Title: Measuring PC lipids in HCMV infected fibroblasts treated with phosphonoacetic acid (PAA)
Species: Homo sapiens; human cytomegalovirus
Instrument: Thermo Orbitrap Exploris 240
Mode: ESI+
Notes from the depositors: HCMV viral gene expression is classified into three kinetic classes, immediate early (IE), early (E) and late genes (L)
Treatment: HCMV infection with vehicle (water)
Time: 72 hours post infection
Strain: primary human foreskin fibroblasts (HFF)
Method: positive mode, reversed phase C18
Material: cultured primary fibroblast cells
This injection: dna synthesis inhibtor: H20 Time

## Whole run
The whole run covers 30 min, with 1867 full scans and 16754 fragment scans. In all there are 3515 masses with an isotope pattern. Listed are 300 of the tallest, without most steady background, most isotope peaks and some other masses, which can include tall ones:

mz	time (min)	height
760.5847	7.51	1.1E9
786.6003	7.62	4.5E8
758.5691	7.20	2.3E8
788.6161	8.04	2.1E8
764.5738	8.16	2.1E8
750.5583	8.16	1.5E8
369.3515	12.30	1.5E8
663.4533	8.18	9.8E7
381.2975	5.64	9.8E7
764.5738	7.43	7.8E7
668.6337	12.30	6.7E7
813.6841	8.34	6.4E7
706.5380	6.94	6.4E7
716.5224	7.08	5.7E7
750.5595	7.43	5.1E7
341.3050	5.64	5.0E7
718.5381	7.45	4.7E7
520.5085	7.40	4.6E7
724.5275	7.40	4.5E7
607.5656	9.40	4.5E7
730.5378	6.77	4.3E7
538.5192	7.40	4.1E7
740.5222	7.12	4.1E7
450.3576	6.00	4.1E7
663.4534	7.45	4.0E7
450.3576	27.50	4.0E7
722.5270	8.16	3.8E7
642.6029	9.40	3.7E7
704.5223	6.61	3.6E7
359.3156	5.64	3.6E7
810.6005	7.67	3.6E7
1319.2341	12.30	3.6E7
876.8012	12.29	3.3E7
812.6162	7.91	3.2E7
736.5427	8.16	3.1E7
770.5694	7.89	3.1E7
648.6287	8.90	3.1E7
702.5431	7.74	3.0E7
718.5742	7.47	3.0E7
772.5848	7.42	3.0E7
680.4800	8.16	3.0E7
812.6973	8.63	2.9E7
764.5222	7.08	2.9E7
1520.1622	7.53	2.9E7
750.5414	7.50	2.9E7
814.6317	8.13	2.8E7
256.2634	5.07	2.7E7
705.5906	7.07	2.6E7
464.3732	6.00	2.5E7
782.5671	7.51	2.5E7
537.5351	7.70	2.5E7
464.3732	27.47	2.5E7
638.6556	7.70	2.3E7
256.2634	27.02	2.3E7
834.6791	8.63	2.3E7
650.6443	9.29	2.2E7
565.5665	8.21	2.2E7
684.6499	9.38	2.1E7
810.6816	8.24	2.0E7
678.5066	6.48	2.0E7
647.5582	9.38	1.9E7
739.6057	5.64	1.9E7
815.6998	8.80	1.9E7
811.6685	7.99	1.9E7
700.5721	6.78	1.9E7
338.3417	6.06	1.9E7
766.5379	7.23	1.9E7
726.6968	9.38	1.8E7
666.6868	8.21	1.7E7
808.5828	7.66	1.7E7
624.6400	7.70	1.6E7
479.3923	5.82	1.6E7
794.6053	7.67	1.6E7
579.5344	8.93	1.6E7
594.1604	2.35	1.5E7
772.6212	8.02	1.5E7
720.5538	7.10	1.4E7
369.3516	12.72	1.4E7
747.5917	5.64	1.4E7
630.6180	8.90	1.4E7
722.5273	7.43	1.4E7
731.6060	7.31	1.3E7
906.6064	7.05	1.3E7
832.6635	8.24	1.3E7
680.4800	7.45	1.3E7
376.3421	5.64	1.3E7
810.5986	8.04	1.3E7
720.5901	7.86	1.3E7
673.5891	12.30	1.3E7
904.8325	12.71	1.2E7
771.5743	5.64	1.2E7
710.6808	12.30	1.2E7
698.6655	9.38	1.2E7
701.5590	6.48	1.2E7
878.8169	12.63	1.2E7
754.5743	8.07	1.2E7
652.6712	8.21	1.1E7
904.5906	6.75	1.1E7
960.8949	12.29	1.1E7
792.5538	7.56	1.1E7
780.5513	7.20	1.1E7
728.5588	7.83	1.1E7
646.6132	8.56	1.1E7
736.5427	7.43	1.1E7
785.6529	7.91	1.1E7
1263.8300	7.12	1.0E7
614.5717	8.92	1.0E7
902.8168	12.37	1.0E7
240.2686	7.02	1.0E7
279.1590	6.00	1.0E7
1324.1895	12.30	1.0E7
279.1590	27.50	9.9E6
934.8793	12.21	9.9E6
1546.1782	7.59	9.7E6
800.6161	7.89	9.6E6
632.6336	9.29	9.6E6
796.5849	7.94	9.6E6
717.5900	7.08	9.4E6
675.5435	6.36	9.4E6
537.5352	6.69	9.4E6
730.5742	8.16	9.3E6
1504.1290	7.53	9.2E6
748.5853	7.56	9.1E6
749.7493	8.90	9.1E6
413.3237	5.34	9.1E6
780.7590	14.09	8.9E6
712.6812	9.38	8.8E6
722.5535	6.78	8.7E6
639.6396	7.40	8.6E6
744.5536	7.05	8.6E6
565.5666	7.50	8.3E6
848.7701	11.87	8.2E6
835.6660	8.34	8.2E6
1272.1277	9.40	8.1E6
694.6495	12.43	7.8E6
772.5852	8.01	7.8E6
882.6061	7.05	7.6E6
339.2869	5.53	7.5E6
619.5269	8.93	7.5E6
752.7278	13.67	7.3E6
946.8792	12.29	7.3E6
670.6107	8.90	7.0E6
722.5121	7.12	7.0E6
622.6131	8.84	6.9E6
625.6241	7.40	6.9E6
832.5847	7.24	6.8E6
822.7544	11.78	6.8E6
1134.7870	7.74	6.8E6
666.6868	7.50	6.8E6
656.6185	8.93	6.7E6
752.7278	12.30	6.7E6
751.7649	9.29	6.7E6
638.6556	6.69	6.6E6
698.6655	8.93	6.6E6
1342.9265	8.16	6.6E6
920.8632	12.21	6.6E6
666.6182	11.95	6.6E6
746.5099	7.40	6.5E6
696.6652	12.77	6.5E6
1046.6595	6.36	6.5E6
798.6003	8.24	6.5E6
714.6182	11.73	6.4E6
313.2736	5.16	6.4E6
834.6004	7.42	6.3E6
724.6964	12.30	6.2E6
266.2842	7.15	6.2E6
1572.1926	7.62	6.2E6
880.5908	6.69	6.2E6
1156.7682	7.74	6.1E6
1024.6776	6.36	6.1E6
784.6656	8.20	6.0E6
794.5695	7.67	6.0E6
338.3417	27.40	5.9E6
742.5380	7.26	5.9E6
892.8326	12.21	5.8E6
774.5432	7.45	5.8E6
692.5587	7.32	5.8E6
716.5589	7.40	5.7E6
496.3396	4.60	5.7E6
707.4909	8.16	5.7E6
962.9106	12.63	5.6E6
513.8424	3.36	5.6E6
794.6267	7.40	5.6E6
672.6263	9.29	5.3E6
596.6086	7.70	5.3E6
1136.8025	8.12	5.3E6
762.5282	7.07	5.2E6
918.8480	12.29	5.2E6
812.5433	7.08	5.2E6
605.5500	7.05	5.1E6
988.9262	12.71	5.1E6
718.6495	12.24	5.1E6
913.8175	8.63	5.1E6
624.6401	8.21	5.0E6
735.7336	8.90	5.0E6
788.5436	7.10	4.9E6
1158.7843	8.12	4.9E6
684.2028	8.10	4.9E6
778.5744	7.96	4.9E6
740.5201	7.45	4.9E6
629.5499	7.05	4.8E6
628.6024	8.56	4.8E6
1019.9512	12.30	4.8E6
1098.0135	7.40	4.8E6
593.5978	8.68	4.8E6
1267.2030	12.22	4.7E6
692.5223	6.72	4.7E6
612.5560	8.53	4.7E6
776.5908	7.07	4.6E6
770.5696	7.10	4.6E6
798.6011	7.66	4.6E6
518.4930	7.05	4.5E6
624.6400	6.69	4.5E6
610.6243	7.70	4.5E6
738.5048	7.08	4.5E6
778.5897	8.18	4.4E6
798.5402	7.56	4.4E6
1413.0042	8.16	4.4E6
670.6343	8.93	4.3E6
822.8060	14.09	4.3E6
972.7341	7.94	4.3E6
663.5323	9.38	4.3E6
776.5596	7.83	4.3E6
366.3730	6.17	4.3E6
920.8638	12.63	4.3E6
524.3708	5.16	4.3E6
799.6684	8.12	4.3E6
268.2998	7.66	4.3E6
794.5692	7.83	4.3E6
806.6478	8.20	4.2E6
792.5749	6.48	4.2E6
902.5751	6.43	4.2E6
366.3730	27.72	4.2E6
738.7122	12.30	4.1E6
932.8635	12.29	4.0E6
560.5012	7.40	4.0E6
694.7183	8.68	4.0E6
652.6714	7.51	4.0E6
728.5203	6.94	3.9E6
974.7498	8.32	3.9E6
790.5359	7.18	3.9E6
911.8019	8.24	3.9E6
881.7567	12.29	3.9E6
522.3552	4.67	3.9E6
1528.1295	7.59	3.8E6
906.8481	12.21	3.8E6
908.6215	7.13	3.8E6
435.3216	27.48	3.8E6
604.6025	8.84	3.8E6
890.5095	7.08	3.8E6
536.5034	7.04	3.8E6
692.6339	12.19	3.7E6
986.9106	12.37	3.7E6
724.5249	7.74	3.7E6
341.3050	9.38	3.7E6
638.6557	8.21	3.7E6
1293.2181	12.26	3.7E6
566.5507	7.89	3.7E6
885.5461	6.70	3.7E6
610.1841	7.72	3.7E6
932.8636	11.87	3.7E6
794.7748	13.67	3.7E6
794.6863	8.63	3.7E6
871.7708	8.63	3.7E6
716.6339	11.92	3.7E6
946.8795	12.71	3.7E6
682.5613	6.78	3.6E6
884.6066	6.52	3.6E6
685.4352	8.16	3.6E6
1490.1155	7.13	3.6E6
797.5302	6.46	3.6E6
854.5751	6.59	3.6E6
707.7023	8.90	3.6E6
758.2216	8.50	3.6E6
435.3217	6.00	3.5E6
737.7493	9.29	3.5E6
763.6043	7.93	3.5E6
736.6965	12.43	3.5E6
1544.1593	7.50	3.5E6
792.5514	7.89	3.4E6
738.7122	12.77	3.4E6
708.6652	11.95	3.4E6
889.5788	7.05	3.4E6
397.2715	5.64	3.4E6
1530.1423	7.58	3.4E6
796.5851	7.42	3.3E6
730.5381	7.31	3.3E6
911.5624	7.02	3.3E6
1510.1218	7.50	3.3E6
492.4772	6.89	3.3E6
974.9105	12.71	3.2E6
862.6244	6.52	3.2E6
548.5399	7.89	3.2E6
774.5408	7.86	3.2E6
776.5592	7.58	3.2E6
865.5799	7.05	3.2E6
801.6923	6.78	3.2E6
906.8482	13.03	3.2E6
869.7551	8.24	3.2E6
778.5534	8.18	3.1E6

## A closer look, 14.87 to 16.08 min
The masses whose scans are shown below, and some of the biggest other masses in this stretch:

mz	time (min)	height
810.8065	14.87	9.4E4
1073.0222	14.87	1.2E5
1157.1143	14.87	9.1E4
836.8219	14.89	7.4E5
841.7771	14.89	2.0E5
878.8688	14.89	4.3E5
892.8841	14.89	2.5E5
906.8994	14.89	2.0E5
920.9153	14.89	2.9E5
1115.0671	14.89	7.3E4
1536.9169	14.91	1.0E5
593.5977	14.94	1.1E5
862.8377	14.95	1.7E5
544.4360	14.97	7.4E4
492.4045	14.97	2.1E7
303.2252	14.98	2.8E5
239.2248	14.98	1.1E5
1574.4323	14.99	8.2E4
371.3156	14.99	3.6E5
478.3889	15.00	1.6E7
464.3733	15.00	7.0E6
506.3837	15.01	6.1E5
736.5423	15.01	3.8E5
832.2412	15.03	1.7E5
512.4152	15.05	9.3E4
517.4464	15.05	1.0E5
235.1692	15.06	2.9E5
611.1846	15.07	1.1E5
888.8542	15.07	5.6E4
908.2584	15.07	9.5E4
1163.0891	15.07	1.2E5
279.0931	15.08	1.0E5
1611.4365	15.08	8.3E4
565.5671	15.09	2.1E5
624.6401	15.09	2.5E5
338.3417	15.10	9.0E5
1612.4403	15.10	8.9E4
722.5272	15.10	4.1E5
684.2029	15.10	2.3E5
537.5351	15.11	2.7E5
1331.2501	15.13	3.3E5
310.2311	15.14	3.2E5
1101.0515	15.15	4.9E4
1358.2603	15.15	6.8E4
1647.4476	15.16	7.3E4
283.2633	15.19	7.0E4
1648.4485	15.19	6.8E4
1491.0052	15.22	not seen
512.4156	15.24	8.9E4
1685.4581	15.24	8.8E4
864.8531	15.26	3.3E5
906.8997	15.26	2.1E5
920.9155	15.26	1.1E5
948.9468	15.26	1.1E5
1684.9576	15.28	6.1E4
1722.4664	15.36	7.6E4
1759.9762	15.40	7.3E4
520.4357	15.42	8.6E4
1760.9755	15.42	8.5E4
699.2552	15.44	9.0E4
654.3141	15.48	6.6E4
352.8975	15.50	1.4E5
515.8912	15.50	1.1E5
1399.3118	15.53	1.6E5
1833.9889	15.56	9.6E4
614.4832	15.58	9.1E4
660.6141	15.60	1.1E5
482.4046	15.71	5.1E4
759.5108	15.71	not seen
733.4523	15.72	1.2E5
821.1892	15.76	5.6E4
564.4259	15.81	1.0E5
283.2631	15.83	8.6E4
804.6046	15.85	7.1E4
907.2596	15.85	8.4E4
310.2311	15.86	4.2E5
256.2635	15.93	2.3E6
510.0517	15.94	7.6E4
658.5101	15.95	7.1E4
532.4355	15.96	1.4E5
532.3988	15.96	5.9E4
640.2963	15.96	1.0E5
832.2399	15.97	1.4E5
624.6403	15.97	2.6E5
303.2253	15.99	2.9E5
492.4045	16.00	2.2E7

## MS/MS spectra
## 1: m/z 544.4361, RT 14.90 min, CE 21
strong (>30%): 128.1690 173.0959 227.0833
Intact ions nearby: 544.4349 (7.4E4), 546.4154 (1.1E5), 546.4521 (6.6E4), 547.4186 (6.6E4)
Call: Ion formula probably C34H58NO4+.

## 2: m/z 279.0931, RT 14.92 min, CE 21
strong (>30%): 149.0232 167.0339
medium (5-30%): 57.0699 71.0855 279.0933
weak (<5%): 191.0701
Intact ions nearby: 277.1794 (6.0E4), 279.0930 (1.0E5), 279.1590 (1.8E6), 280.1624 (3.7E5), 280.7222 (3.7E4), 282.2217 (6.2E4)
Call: Not annotated. The spectrum may be mixed.

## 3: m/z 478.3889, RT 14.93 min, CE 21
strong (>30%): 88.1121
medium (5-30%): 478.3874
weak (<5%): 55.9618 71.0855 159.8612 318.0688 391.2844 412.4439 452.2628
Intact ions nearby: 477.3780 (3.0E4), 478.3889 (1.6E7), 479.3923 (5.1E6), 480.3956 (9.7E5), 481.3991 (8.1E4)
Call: Ion formula probably C29H52NO4+. Estimated probability 0.78.
Fragment ions: 88.1121 = C5H14N+ | 478.3874 = C29H52NO4+ precursor

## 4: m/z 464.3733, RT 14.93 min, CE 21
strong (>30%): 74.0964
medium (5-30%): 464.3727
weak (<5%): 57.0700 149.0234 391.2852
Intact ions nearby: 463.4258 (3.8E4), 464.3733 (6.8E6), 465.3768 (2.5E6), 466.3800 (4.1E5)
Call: Ion formula probably C28H50NO4+. Estimated probability 0.78.
Fragment ions: 74.0964 = C4H12N+ | 464.3727 = C28H50NO4+ precursor

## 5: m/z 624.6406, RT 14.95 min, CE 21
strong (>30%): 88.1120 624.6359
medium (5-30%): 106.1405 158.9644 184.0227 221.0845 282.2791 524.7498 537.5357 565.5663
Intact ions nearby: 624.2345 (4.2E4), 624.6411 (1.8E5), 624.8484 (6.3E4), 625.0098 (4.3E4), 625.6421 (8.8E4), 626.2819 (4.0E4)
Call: Precursor loses C3H9N to 565.5663.

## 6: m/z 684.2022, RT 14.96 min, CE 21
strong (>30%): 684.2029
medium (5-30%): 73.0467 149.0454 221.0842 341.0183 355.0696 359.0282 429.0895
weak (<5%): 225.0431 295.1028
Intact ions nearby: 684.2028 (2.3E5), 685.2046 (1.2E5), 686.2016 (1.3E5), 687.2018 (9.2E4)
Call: Reads as siloxane background ion. Estimated probability 0.95.

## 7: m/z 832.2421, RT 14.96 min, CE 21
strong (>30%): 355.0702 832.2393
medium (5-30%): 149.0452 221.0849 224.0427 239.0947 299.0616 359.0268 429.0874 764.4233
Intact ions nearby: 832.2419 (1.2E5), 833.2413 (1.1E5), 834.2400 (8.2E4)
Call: Reads as siloxane background ion. Estimated probability 0.95.

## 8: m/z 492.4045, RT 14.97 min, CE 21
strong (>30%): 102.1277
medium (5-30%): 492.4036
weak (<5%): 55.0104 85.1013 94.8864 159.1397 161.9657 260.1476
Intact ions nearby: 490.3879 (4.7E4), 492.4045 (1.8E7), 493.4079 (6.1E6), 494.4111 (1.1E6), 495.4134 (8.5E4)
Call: Ion formula probably C30H54NO4+. Estimated probability 0.51.
Fragment ions: 102.1277 = C6H16N+ | 492.4036 = C30H54NO4+ precursor

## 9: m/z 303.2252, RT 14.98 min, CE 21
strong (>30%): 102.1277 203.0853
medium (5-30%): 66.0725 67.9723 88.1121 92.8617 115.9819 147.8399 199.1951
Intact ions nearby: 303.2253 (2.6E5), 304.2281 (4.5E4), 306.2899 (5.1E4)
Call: Unassigned.

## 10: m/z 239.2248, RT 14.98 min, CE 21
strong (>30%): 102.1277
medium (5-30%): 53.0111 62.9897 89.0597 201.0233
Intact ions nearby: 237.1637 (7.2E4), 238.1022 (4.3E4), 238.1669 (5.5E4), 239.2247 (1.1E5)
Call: Not annotated.

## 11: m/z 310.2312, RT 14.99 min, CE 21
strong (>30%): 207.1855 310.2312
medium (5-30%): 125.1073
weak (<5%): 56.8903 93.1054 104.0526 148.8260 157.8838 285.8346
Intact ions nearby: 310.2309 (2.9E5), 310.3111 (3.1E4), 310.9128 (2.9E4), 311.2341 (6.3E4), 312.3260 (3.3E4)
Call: Tentatively N,N'-dicyclohexylthiomorpholine-4-carboximidamide, C1CCC(N=C(NC2CCCCC2)N2CCSCC2)CC1 (C17H31N3S, [M+H]+). Estimated probability 0.57.
Ranked candidates for C17H31N3S [M+H]+: N,N'-dicyclohexylthiomorpholine-4-carboximidamide, C1CCC(N=C(NC2CCCCC2)N2CCSCC2)CC1, p=57% | none of these, p=43%
Fragment ions: 125.1073 = C7H13N2+ (C10H19NS lost) | 207.1855 = C13H23N2+ (C4H9NS lost) | 310.2312 = C17H32N3S+ precursor

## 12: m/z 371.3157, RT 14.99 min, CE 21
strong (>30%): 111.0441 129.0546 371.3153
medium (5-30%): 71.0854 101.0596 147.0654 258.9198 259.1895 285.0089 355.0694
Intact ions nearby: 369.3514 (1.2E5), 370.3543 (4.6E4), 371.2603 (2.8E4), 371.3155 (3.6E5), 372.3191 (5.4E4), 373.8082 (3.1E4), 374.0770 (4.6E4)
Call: Likely Di(2-ethylhexyl) adipate, CCCCC(CC)COC(=O)CCCCC(=O)OCC(CC)CCCC (C22H42O4, [M+H]+). Estimated probability 0.72. Likely class: Fatty Acyls.
Ranked candidates for C22H42O4 [M+H]+: Di(2-ethylhexyl) adipate, CCCCC(CC)COC(=O)CCCCC(=O)OCC(CC)CCCC, p=72% | Dioctyl adipate, CCCCCCCCOC(=O)CCCCC(=O)OCCCCCCCC, p=7% | none of these, p=21%
Fragment ions: 71.0854 = C5H11+ | 101.0596 = C5H9O2+ | 111.0441 = C6H7O2+ | 129.0546 = C6H9O3+ | 147.0654 = C6H11O4+ | 259.1895 = C14H27O4+ from *OC(=O)CCCCC(=O)OCC(CC)CCCC | 371.3153 = C22H43O4+ precursor

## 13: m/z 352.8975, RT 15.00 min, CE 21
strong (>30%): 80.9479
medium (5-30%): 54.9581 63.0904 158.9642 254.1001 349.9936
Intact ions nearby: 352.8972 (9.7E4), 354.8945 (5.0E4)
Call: Reads as inorganic or metal-containing ion. Estimated probability 0.65.

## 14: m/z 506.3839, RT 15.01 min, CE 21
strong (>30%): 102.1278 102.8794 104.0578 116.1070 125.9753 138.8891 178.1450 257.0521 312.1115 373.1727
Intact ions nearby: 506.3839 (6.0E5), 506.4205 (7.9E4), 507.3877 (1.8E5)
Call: Ion formula probably C30H52NO5+. Much of the strong signal is not assigned to this ion.

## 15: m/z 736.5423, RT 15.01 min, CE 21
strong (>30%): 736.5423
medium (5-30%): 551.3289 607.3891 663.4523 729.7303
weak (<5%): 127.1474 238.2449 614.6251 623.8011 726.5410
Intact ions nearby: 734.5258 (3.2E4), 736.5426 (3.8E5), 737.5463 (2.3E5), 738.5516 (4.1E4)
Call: Ranked ion formulas (unconfirmed): C46H75NO4P+, score 0.21.

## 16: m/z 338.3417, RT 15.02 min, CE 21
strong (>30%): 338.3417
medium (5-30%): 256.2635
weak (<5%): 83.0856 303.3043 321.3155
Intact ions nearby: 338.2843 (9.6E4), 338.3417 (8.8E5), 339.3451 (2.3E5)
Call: C22H44NO+; most likely C22H43NO as [M+H]+. No structure assigned. Estimated probability 0.75.
Ranked candidates for C22H43NO [M+H]+: N-cyclohexylhexadecanamide, CCCCCCCCCCCCCCCC(=O)NC1CCCCC1, p=11% | none of these, p=89%
Fragment ions: 83.0856 = C6H11+ | 256.2635 = C16H34NO+ (C6H10 lost) | 303.3043 = C22H39+ (H2O + NH3 lost) | 321.3155 = C22H41O+ (NH3 lost) | 338.3417 = C22H44NO+ precursor

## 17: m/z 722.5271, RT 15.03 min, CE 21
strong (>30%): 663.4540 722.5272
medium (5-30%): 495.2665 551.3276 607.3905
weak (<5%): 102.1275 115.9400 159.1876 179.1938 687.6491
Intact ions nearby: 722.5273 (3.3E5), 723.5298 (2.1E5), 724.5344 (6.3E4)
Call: Precursor loses C3H9N to 663.4540. Ranked ion formulas (unconfirmed): C45H73NO4P+, score 0.38.

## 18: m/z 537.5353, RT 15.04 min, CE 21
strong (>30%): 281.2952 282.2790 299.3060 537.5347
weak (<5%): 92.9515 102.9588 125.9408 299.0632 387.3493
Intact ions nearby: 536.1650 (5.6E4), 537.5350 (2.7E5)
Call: [M+H]+ of C34H68N2O2; probably N-[2-(hexadecanoylamino)ethyl]hexadecanamide, CCCCCCCCCCCCCCCC(=O)NCCNC(=O)CCCCCCCCCCCCCCC or a near isomer. Estimated probability 0.72.
Fragment ions: 281.2952 = C18H37N2+ | 282.2790 = C18H36NO+ | 299.3060 = C18H39N2O+ | 537.5347 = C34H69N2O2+ precursor

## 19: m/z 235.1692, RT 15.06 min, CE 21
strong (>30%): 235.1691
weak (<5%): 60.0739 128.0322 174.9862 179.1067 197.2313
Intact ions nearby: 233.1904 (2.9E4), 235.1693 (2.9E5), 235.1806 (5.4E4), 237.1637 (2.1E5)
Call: Ion formula probably C15H23O2+.

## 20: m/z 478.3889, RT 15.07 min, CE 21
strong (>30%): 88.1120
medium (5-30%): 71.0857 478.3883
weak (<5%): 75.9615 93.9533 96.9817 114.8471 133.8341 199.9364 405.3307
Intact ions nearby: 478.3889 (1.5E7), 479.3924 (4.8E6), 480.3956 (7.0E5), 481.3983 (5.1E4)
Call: Ion formula probably C29H52NO4+. Estimated probability 0.87. Likely class: Steroids and steroid derivatives.
Fragment ions: 71.0857 = C5H11+ | 88.1120 = C5H14N+ | 478.3883 = C29H52NO4+ precursor

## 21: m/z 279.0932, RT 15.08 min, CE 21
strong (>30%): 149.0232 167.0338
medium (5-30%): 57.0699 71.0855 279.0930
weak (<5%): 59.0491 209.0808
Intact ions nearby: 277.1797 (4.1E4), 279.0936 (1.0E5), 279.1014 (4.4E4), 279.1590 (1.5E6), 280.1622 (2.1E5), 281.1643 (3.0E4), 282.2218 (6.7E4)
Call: Ion formula probably C18H16OP+. This spectrum alone may not be enough to confirm it. Much of the strong signal is not assigned to this ion. The spectrum may be mixed.

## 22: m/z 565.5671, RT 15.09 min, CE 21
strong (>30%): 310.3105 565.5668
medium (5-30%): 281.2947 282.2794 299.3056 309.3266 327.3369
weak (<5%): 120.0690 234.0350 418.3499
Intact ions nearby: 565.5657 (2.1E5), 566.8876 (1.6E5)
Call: [M+H]+ of C36H72N2O2; probably N-[2-(hexadecanoylamino)ethyl]octadecanamide, CCCCCCCCCCCCCCCCCC(=O)NCCNC(=O)CCCCCCCCCCCCCCC or a near isomer. Estimated probability 0.72.
Fragment ions: 281.2947 = C18H37N2+ | 282.2794 = C18H36NO+ | 299.3056 = C18H39N2O+ | 309.3266 = C20H41N2+ | 310.3105 = C20H40NO+ | 327.3369 = C20H43N2O+ | 565.5668 = C36H73N2O2+ precursor

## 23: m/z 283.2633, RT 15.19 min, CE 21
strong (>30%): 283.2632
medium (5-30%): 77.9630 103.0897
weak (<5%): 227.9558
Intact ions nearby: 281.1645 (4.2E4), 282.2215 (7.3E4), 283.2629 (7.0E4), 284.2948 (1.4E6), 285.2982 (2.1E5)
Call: Ion formula probably C18H35O2+.

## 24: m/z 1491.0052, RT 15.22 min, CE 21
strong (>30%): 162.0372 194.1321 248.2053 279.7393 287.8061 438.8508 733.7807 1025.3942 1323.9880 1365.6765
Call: Ion formula probably C83H146NO17P2+. Much of the strong signal is not assigned to this ion.

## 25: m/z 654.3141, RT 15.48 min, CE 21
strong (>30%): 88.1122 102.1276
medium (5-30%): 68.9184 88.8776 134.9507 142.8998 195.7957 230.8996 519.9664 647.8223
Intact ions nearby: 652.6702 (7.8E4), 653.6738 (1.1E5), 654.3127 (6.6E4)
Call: Unknown. The spectrum may be mixed.

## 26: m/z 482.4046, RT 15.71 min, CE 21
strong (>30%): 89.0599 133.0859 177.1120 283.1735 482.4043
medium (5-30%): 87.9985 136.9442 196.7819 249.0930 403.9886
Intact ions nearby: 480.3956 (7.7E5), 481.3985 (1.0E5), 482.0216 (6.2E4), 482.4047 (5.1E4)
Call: Ion formula probably C25H56NO7+. This spectrum alone may not be enough to confirm it. The spectrum may be mixed.

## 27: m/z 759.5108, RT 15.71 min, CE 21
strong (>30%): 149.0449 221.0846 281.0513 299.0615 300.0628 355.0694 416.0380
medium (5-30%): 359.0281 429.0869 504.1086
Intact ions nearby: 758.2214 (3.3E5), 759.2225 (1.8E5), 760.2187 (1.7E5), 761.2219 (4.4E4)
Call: No annotation.

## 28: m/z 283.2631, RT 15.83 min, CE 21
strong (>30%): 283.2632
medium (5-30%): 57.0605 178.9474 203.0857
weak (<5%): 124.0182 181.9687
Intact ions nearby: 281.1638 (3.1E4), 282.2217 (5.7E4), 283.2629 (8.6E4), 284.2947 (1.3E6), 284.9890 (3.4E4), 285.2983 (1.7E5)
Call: Ion formula probably C18H35O2+.

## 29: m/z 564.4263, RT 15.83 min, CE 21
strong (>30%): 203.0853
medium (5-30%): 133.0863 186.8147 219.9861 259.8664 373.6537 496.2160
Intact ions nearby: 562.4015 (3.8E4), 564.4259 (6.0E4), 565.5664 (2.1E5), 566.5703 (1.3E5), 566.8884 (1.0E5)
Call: Ranked ion formulas (unconfirmed): C33H58NO6+, score 0.25.

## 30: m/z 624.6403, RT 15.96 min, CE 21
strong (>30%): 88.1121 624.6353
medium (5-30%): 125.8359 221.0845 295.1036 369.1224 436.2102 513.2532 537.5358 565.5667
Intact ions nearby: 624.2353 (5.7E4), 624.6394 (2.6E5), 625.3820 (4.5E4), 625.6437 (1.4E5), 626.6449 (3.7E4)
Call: Precursor loses C3H9N to 565.5667.

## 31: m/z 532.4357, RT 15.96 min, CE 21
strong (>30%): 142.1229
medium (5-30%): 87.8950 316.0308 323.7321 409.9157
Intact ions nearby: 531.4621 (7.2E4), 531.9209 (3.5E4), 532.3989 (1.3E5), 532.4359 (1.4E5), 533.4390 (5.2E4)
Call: Ion formula probably C33H58NO4+. A better scan would help confirm this. Estimated probability 0.72. The spectrum may be mixed.
Fragment ions: 142.1229 = C8H16NO+

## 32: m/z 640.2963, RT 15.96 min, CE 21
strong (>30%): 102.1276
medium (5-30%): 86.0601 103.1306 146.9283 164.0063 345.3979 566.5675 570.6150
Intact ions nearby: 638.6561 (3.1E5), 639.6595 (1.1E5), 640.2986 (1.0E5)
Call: No confident match or formula. The spectrum may be mixed.

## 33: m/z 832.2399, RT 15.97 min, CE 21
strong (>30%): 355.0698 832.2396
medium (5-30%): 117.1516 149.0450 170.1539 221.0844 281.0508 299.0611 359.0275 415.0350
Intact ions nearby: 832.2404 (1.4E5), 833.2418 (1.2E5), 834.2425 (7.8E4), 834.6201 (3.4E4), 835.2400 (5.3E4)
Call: No annotation.

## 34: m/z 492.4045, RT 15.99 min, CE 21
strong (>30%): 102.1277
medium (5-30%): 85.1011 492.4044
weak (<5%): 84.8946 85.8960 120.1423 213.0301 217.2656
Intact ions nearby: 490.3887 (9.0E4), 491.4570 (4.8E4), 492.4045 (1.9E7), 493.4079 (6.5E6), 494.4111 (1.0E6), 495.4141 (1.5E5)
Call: Ion formula probably C30H54NO4+. A better scan would help confirm this. Estimated probability 0.72.
Fragment ions: 85.1011 = C6H13+ | 102.1277 = C6H16N+ | 492.4044 = C30H54NO4+ precursor

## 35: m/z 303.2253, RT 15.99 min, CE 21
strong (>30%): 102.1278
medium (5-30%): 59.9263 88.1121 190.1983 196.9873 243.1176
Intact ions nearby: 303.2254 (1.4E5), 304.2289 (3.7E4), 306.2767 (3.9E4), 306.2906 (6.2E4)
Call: Not annotated.

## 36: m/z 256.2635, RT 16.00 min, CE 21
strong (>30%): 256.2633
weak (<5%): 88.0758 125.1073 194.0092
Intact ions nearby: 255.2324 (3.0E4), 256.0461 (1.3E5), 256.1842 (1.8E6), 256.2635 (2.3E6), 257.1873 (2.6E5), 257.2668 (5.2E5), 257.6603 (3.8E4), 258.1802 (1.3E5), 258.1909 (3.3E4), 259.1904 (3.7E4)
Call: The ion is C16H34NO+. Possibly formed in the source.

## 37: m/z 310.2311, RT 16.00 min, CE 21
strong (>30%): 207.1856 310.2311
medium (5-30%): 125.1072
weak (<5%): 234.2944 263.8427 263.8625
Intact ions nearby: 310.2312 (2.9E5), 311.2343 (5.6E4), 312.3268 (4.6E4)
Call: Ion formula probably C17H32N3S+. A better scan would help confirm this. Estimated probability 0.83.
Ranked candidates for C17H31N3S [M+H]+: N,N'-dicyclohexylthiomorpholine-4-carboximidamide, C1CCC(N=C(NC2CCCCC2)N2CCSCC2)CC1, p=10% | none of these, p=90%
Fragment ions: 125.1072 = C7H13N2+ (C10H19NS lost) | 207.1856 = C13H23N2+ (C4H9NS lost) | 310.2311 = C17H32N3S+ precursor

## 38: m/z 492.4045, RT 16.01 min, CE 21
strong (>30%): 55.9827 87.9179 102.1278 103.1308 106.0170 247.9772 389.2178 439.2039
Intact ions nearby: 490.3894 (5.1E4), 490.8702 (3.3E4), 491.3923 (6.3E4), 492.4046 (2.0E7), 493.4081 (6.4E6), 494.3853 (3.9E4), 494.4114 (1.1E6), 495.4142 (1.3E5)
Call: Ion formula probably C30H54NO4+. A better scan would help confirm this. Much of the strong signal is not assigned to this ion.

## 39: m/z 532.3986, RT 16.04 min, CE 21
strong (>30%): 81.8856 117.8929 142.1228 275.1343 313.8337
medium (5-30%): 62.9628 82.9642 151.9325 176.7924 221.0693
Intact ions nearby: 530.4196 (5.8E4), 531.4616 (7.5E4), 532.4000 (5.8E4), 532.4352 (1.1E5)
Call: Ion formula probably C32H54NO5+. A better scan would help confirm this. Much of the strong signal is not assigned to this ion. The spectrum may be mixed.

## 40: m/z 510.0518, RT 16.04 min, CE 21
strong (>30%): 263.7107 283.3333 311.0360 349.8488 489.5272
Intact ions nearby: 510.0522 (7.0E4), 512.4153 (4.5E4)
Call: Reads as inorganic or metal-containing ion. Estimated probability 0.65.

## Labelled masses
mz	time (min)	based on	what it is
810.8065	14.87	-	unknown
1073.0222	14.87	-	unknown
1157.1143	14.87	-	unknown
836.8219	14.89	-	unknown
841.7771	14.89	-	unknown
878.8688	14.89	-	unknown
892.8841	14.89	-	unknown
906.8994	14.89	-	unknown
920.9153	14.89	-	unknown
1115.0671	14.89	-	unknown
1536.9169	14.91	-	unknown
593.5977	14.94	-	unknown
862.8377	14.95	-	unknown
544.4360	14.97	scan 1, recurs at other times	tentatively C34H58NO4+ (perhaps background, or a peak's tail)
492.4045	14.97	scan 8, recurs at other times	tentatively C30H54NO4+ (perhaps background, or a peak's tail)
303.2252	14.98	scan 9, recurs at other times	unknown (perhaps background, or a peak's tail)
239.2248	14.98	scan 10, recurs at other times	unknown (perhaps background, or a peak's tail)
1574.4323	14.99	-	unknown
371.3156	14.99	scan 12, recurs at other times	likely Di(2-ethylhexyl) adipate, C22H42O4 [M+H]+, usually a lab contaminant (perhaps background, or a peak's tail)
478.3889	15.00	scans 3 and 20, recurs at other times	tentatively C29H52NO4+ (perhaps background, or a peak's tail)
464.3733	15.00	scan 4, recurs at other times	tentatively C28H50NO4+ (perhaps background, or a peak's tail)
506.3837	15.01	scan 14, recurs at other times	tentatively C30H52NO5+ (the spectrum may be mixed) (perhaps background, or a peak's tail)
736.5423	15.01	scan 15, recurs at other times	unknown (perhaps background, or a peak's tail)
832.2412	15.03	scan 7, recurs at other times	probably a siloxane background ion (perhaps background, or a peak's tail)
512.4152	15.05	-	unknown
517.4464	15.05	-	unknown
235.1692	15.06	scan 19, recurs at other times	tentatively C15H23O2+ (perhaps background, or a peak's tail)
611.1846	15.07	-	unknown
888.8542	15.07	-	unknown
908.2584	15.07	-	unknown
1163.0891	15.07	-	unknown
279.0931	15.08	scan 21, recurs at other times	tentatively C18H16OP+ (the spectrum may be mixed) (perhaps background, or a peak's tail)
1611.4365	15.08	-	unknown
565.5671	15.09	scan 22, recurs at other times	likely N-[2-(hexadecanoylamino)ethyl]octadecanamide or an isomer, C36H72N2O2 [M+H]+, usually a lab contaminant (perhaps background, or a peak's tail)
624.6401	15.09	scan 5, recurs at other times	unknown (perhaps background, or a peak's tail)
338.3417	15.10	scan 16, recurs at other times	probably C22H43NO [M+H]+ (perhaps background, or a peak's tail)
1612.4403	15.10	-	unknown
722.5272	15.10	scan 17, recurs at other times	unknown (perhaps background, or a peak's tail)
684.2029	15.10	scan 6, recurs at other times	probably a siloxane background ion (perhaps background, or a peak's tail)
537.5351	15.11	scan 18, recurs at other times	likely N-[2-(hexadecanoylamino)ethyl]hexadecanamide or an isomer, C34H68N2O2 [M+H]+, usually a lab contaminant (perhaps background, or a peak's tail)
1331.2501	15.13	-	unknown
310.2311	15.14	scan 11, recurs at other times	tentatively N,N'-dicyclohexylthiomorpholine-4-carboximidamide, C17H31N3S [M+H]+ (perhaps background, or a peak's tail)
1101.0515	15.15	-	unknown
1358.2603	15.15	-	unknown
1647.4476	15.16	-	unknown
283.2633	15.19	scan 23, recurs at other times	tentatively C18H35O2+ (perhaps background, or a peak's tail)
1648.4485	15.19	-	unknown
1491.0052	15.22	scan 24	tentatively C83H146NO17P2+ (the spectrum may be mixed) (not in the survey scan, so doubtful)
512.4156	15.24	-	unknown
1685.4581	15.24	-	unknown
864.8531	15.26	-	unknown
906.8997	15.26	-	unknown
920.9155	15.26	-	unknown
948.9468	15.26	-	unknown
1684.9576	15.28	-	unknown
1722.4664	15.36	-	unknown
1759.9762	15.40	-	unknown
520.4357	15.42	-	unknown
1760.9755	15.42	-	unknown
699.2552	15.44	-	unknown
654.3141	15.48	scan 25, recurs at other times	unknown (perhaps background, or a peak's tail)
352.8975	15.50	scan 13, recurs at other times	probably an inorganic or metal-containing ion (perhaps background, or a peak's tail)
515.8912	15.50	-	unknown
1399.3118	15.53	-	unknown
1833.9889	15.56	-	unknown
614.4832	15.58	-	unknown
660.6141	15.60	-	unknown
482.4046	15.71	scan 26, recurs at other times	tentatively C25H56NO7+ (the spectrum may be mixed) (perhaps background, or a peak's tail)
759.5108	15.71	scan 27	unknown
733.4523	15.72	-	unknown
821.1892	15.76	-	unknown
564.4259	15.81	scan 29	unknown
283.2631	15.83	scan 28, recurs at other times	tentatively C18H35O2+ (perhaps background, or a peak's tail)
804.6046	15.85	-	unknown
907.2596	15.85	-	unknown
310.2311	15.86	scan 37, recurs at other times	tentatively C17H32N3S+ (perhaps background, or a peak's tail)
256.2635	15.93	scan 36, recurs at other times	probably C16H34NO+ (perhaps background, or a peak's tail)
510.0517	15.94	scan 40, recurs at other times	probably an inorganic or metal-containing ion (perhaps background, or a peak's tail)
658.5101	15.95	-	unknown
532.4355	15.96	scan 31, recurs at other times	tentatively C33H58NO4+ (the spectrum may be mixed) (perhaps background, or a peak's tail)
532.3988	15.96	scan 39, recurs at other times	tentatively C32H54NO5+ (the spectrum may be mixed) (perhaps background, or a peak's tail)
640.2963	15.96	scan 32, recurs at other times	unknown (perhaps background, or a peak's tail)
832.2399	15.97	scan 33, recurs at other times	unknown (perhaps background, or a peak's tail)
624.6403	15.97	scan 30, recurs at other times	unknown (perhaps background, or a peak's tail)
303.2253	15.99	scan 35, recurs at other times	unknown (perhaps background, or a peak's tail)
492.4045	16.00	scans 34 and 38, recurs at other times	tentatively C30H54NO4+ (perhaps background, or a peak's tail)